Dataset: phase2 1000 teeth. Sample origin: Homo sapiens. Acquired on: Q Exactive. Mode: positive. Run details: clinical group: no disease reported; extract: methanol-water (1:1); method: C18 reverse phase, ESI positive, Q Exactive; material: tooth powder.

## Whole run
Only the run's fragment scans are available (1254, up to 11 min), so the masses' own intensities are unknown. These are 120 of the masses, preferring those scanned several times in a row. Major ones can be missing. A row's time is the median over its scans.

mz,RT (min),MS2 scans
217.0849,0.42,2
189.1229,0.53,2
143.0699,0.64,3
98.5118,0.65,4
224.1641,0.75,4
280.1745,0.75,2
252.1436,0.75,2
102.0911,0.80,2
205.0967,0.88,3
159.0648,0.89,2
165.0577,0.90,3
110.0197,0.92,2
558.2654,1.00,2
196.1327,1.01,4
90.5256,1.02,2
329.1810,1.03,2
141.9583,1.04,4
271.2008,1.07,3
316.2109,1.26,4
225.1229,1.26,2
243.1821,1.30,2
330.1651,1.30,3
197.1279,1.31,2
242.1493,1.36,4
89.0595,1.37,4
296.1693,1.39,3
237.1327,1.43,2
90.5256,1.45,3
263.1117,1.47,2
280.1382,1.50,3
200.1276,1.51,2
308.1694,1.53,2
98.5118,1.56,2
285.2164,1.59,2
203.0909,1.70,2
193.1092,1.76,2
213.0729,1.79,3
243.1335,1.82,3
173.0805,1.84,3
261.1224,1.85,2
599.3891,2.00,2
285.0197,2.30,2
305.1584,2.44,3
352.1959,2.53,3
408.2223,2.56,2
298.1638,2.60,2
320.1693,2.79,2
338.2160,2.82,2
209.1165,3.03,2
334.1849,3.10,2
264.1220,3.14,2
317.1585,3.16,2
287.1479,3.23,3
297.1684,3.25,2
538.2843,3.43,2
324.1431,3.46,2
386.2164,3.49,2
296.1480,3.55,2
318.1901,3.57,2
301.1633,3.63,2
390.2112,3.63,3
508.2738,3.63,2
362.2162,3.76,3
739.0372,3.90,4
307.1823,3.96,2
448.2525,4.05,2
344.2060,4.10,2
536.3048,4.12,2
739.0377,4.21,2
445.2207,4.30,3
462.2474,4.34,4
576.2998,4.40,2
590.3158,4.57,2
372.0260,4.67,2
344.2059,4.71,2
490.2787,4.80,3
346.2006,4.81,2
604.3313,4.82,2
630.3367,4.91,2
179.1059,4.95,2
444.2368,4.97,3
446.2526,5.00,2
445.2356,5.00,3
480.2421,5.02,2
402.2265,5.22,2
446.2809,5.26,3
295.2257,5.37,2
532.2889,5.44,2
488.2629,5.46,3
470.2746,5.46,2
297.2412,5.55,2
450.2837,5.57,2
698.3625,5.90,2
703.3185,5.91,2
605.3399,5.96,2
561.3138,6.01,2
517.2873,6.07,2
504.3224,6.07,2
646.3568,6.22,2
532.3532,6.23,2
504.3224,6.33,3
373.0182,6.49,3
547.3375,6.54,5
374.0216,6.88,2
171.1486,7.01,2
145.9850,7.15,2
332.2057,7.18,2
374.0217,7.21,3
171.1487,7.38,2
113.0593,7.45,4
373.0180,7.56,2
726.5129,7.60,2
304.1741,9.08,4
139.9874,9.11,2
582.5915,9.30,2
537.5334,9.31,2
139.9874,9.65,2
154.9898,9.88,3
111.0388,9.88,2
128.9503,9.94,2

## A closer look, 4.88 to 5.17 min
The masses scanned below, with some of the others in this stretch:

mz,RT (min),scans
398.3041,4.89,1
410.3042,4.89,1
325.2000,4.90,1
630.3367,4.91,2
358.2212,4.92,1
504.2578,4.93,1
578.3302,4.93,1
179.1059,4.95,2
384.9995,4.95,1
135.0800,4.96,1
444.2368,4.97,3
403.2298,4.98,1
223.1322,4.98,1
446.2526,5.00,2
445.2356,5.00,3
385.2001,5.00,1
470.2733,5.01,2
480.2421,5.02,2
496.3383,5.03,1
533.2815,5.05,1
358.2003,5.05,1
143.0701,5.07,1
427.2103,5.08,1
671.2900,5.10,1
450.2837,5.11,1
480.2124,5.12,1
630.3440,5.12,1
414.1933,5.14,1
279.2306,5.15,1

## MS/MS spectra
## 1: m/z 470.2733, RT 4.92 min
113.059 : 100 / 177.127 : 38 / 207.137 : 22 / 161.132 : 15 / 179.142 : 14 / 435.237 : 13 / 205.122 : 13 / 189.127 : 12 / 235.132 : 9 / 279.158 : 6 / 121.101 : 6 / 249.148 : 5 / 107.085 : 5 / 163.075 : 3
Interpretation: C24H40NO8+; most likely C24H36O8 as [M+NH4]+. No structure assigned.
Annotated peaks: m/z 107.085 C8H11+ | m/z 113.059 C6H9O2+ | m/z 121.101 C9H13+ | m/z 161.132 C12H17+ | m/z 177.127 C12H17O+ | m/z 179.142 C12H19O+ | m/z 189.127 C13H17O+ | m/z 205.122 C13H17O2+ | m/z 207.137 C13H19O2+ | m/z 235.132 C14H19O3+ | m/z 249.148 C15H21O3+ | m/z 279.158 C16H23O4+ loss of C8H17NO4 | m/z 435.237 C24H35O7+ loss of H2O + NH3

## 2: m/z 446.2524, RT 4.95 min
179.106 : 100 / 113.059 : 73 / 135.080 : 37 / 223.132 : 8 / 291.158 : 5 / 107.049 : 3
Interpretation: Ion formula C25H36NO6+; adduct and structure open. Likely class: Benzene and substituted derivatives.
Annotated peaks: m/z 113.059 C6H9O2+ | m/z 135.080 C9H11O+ | m/z 179.106 C11H15O2+ | m/z 223.132 C13H19O3+ | m/z 291.158 C17H23O4+ loss of C8H13NO2

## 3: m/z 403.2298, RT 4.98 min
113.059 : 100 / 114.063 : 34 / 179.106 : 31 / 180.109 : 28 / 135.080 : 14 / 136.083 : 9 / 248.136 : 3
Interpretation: Ion formula probably C23H32NO5+. What was isolated is the M+1 isotope of that ion.

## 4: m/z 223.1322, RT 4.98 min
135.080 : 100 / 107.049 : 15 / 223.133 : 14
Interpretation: Ion formula C13H19O3+; adduct and structure open.
Annotated peaks: m/z 107.049 C7H7O+ loss of C6H12O2 | m/z 135.080 C9H11O+ loss of C4H8O2 | m/z 223.133 precursor

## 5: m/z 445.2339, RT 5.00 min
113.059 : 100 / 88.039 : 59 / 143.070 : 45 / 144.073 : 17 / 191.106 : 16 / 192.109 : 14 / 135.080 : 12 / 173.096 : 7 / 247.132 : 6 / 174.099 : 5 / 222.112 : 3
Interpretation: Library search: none. Formula candidates: C24H33N2O6+, score 0.17. Small ions: 143.070 C7H11O3+, 135.080 C9H11O+, 113.059 C6H9O2+, 88.039 C3H6NO2+.

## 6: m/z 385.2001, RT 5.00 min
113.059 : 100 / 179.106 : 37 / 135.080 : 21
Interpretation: C23H29O5+; most likely C23H28O5 as [M+H]+. No structure assigned.
Possible structures for C23H28O5 [M+H]+ (probability): C=C(C)C(=O)OCCOc1ccc(C(C)(C)c2ccc(OCCO)cc2)cc1 (in silico), p=0.19 | something else, p=0.81
Annotated peaks: m/z 113.059 C6H9O2+ | m/z 135.080 C9H11O+ | m/z 179.106 C11H15O2+

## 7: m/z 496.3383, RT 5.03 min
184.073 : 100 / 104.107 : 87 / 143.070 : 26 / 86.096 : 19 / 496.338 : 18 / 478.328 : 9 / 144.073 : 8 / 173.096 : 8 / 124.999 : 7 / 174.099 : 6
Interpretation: Fragments are those of a lysophosphatidylcholine. Mass fits LPC 16:0, C24H50NO7P, as [M+H]+.
Annotated peaks: m/z 86.096 C5H12N+ | m/z 104.107 C5H14NO+ | m/z 124.999 C2H6O4P+ | m/z 143.070 C7H11O3+ | m/z 173.096 C12H13O+ | m/z 184.073 C5H15NO4P+ | m/z 478.328 C24H49NO6P+ loss of H2O | m/z 496.338 precursor

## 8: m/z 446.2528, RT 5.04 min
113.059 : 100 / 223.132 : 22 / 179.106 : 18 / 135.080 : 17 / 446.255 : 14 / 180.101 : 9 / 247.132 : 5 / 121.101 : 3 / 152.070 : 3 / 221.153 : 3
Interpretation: Ion formula C25H36NO6+; adduct and structure open.
Annotated peaks: m/z 113.059 C6H9O2+ | m/z 135.080 C9H11O+ | m/z 179.106 C11H15O2+ | m/z 180.101 C10H14NO2+ | m/z 223.132 C13H19O3+ | m/z 247.132 C15H19O3+ loss of C10H17NO3 | m/z 446.255 precursor

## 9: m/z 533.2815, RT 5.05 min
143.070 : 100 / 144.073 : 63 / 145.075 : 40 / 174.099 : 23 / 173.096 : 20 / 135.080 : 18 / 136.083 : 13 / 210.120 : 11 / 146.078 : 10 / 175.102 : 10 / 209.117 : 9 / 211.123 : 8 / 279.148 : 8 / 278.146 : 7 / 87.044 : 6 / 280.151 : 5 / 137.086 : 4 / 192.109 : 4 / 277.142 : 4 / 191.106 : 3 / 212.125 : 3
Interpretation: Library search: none. No confident formula. Small ions: 143.070 C7H11O3+, 135.080 C9H11O+, 87.044 C4H7O2+.

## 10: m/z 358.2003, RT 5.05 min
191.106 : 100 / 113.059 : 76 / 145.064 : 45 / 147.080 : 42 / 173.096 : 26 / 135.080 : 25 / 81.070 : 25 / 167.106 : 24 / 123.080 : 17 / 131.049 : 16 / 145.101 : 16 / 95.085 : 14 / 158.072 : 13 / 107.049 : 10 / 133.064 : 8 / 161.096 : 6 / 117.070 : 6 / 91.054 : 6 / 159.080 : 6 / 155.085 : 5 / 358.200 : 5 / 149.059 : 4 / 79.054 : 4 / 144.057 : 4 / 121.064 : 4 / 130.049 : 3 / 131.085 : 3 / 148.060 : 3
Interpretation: C21H28NO4+; most likely C21H24O4 as [M+NH4]+. No structure assigned.
Annotated peaks: m/z 79.054 C6H7+ | m/z 81.070 C6H9+ | m/z 91.054 C7H7+ | m/z 95.085 C7H11+ | m/z 107.049 C7H7O+ | m/z 113.059 C6H9O2+ | m/z 117.070 C9H9+ | m/z 123.080 C8H11O+ | m/z 131.049 C9H7O+ | m/z 133.064 C9H9O+ | m/z 135.080 C9H11O+ | m/z 145.064 C10H9O+ | m/z 145.101 C11H13+ | m/z 147.080 C10H11O+ | m/z 149.059 C9H9O2+ | m/z 155.085 C12H11+ | m/z 158.072 C11H10O+• | m/z 159.080 C11H11O+ loss of C10H17NO3 | m/z 161.096 C11H13O+ loss of C10H15NO3 | m/z 167.106 C10H15O2+ loss of C11H13NO2 | m/z 173.096 C12H13O+ loss of C9H15NO3 | m/z 191.106 C12H15O2+ loss of C9H13NO2 | m/z 358.200 precursor

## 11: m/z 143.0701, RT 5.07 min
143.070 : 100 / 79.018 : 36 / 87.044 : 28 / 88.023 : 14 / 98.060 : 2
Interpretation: C7H11O3+; most likely C7H10O3 as [M+H]+. No structure assigned.
Possible structures for C7H10O3 [M+H]+ (probability): Glycidyl methacrylate, C=C(C)C(=O)OCC1CO1, p=0.25 | C#CCOC(=O)CC(C)O (in silico), p=0.13 | something else, p=0.62
Annotated peaks: m/z 79.018 C5H3O+ | m/z 87.044 C4H7O2+ loss of C3H4O | m/z 143.070 precursor

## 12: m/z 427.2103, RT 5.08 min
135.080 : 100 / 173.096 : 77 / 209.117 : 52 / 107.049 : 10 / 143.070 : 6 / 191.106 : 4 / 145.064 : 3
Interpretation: Ion formula C25H31O6+; adduct and structure open.
Annotated peaks: m/z 107.049 C7H7O+ | m/z 135.080 C9H11O+ | m/z 143.070 C7H11O3+ | m/z 173.096 C12H13O+ | m/z 191.106 C12H15O2+ | m/z 209.117 C12H17O3+

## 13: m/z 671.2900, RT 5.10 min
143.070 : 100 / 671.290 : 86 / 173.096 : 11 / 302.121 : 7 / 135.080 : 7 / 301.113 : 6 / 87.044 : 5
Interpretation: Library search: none. Formula candidates: C32H47O15+, score 0.77. If right, neutral C32H46O15, [M+H]+. Assuming C32H47O15+: fragments: 301.113 C10H21O10+, 173.096 C12H13O+, 143.070 C7H11O3+, 135.080 C9H11O+, 87.044 C4H7O2+.

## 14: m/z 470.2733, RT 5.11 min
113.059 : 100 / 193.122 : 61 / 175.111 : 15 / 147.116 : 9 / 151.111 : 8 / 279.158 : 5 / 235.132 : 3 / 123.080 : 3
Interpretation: C24H40NO8+; most likely C24H36O8 as [M+NH4]+. No structure assigned.
Annotated peaks: m/z 113.059 C6H9O2+ | m/z 147.116 C11H15+ | m/z 151.111 C10H15O+ | m/z 175.111 C12H15O+ | m/z 193.122 C12H17O2+ | m/z 279.158 C16H23O4+ loss of C8H17NO4

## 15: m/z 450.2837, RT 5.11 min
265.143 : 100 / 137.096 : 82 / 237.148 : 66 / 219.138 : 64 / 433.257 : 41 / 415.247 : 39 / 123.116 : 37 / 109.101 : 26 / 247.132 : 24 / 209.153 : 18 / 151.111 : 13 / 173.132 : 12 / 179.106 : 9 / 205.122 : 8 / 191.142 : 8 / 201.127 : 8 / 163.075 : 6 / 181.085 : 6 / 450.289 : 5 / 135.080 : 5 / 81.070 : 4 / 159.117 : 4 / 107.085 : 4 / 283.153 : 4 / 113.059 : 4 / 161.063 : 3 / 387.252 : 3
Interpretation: Ion formula probably C25H40NO6+.
Annotated peaks: m/z 81.070 C6H9+ | m/z 107.085 C8H11+ | m/z 109.101 C8H13+ | m/z 123.116 C9H15+ | m/z 135.080 C9H11O+ | m/z 137.096 C9H13O+ | m/z 151.111 C10H15O+ | m/z 159.117 C12H15+ | m/z 163.075 C10H11O2+ | m/z 173.132 C13H17+ | m/z 179.106 C11H15O2+ | m/z 181.085 C10H13O3+ | m/z 191.142 C13H19O+ | m/z 201.127 C14H17O+ | m/z 205.122 C13H17O2+ | m/z 209.153 C13H21O2+ | m/z 219.138 C14H19O2+ | m/z 237.148 C14H21O3+ | m/z 247.132 C15H19O3+ | m/z 265.143 C15H21O4+ loss of C10H19NO2 | m/z 415.247 C25H35O5+ loss of H2O + NH3 | m/z 433.257 C25H37O6+ loss of NH3 | m/z 450.289 precursor

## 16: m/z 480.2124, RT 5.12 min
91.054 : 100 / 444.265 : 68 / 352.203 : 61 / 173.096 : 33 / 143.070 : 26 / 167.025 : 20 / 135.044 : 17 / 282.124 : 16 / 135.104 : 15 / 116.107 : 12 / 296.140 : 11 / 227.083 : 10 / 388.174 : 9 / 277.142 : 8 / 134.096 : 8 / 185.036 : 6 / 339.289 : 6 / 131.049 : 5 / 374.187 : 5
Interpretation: Ion formula C25H35ClNO6+; adduct and structure open. This scan alone may not settle the call.
Annotated peaks: m/z 91.054 C7H7+ | m/z 131.049 C9H7O+ | m/z 135.044 C8H7O2+ | m/z 143.070 C7H11O3+ | m/z 167.025 C9H8ClO+ | m/z 173.096 C12H13O+ | m/z 185.036 C9H10ClO2+ | m/z 227.083 C12H16ClO2+ | m/z 277.142 C16H21O4+ | m/z 282.124 C15H21ClNO2+ loss of C10H14O4 | m/z 296.140 C16H23ClNO2+ loss of C9H12O4 | m/z 352.203 C20H31ClNO2+ loss of C5H4O4 | m/z 374.187 C22H29ClNO2+ loss of C3H6O4 | m/z 388.174 C21H26NO6+ loss of C4H9Cl

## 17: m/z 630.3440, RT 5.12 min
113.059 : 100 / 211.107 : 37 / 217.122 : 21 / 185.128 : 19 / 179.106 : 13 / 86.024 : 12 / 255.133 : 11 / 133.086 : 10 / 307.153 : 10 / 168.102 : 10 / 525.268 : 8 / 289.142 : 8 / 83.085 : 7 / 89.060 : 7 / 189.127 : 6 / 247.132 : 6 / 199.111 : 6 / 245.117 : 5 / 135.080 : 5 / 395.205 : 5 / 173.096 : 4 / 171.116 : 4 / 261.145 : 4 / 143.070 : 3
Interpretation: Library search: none. Formula candidates: C26H52N3O14+, score 0.11. Small ions: 133.086 C6H13O3+, 113.059 C6H9O2+, 89.060 C4H9O2+, 86.024 C3H4NO2+, 83.085 C6H11+.

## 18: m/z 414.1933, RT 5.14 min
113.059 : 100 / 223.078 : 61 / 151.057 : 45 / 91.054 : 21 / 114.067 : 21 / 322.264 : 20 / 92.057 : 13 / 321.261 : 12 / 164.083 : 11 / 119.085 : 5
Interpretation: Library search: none. Formula candidates: C20H32NO6S+, score 0.32. Small ions: 119.085 C9H11+, 113.059 C6H9O2+, 91.054 C7H7+.

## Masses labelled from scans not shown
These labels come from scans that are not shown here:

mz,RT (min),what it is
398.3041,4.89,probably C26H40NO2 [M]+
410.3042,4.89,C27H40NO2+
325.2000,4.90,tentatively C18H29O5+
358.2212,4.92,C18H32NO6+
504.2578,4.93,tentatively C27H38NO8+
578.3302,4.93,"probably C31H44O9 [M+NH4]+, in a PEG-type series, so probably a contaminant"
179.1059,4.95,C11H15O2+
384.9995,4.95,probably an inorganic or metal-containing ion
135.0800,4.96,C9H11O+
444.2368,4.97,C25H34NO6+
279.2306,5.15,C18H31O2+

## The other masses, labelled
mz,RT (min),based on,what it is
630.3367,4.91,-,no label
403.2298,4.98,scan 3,perhaps an isotope peak of C23H32NO5+
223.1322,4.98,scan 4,C13H19O3+
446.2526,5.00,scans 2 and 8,"C25H36NO6+, in a PEG-type series, so probably a contaminant"
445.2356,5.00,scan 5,no label
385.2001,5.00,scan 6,probably C23H28O5 [M+H]+
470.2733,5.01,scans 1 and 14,probably C24H36O8 [M+NH4]+
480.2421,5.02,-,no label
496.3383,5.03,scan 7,"LPC 16:0, C24H50NO7P [M+H]+"
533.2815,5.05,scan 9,no label
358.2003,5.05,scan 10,"probably C21H24O4 [M+NH4]+, in a PEG-type series, so probably a contaminant"
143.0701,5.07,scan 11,probably C7H10O3 [M+H]+
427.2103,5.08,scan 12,C25H31O6+
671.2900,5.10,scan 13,no label
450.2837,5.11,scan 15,tentatively C25H40NO6+
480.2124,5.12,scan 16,probably C25H35ClNO6+
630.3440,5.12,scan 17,no label
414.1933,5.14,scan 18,no label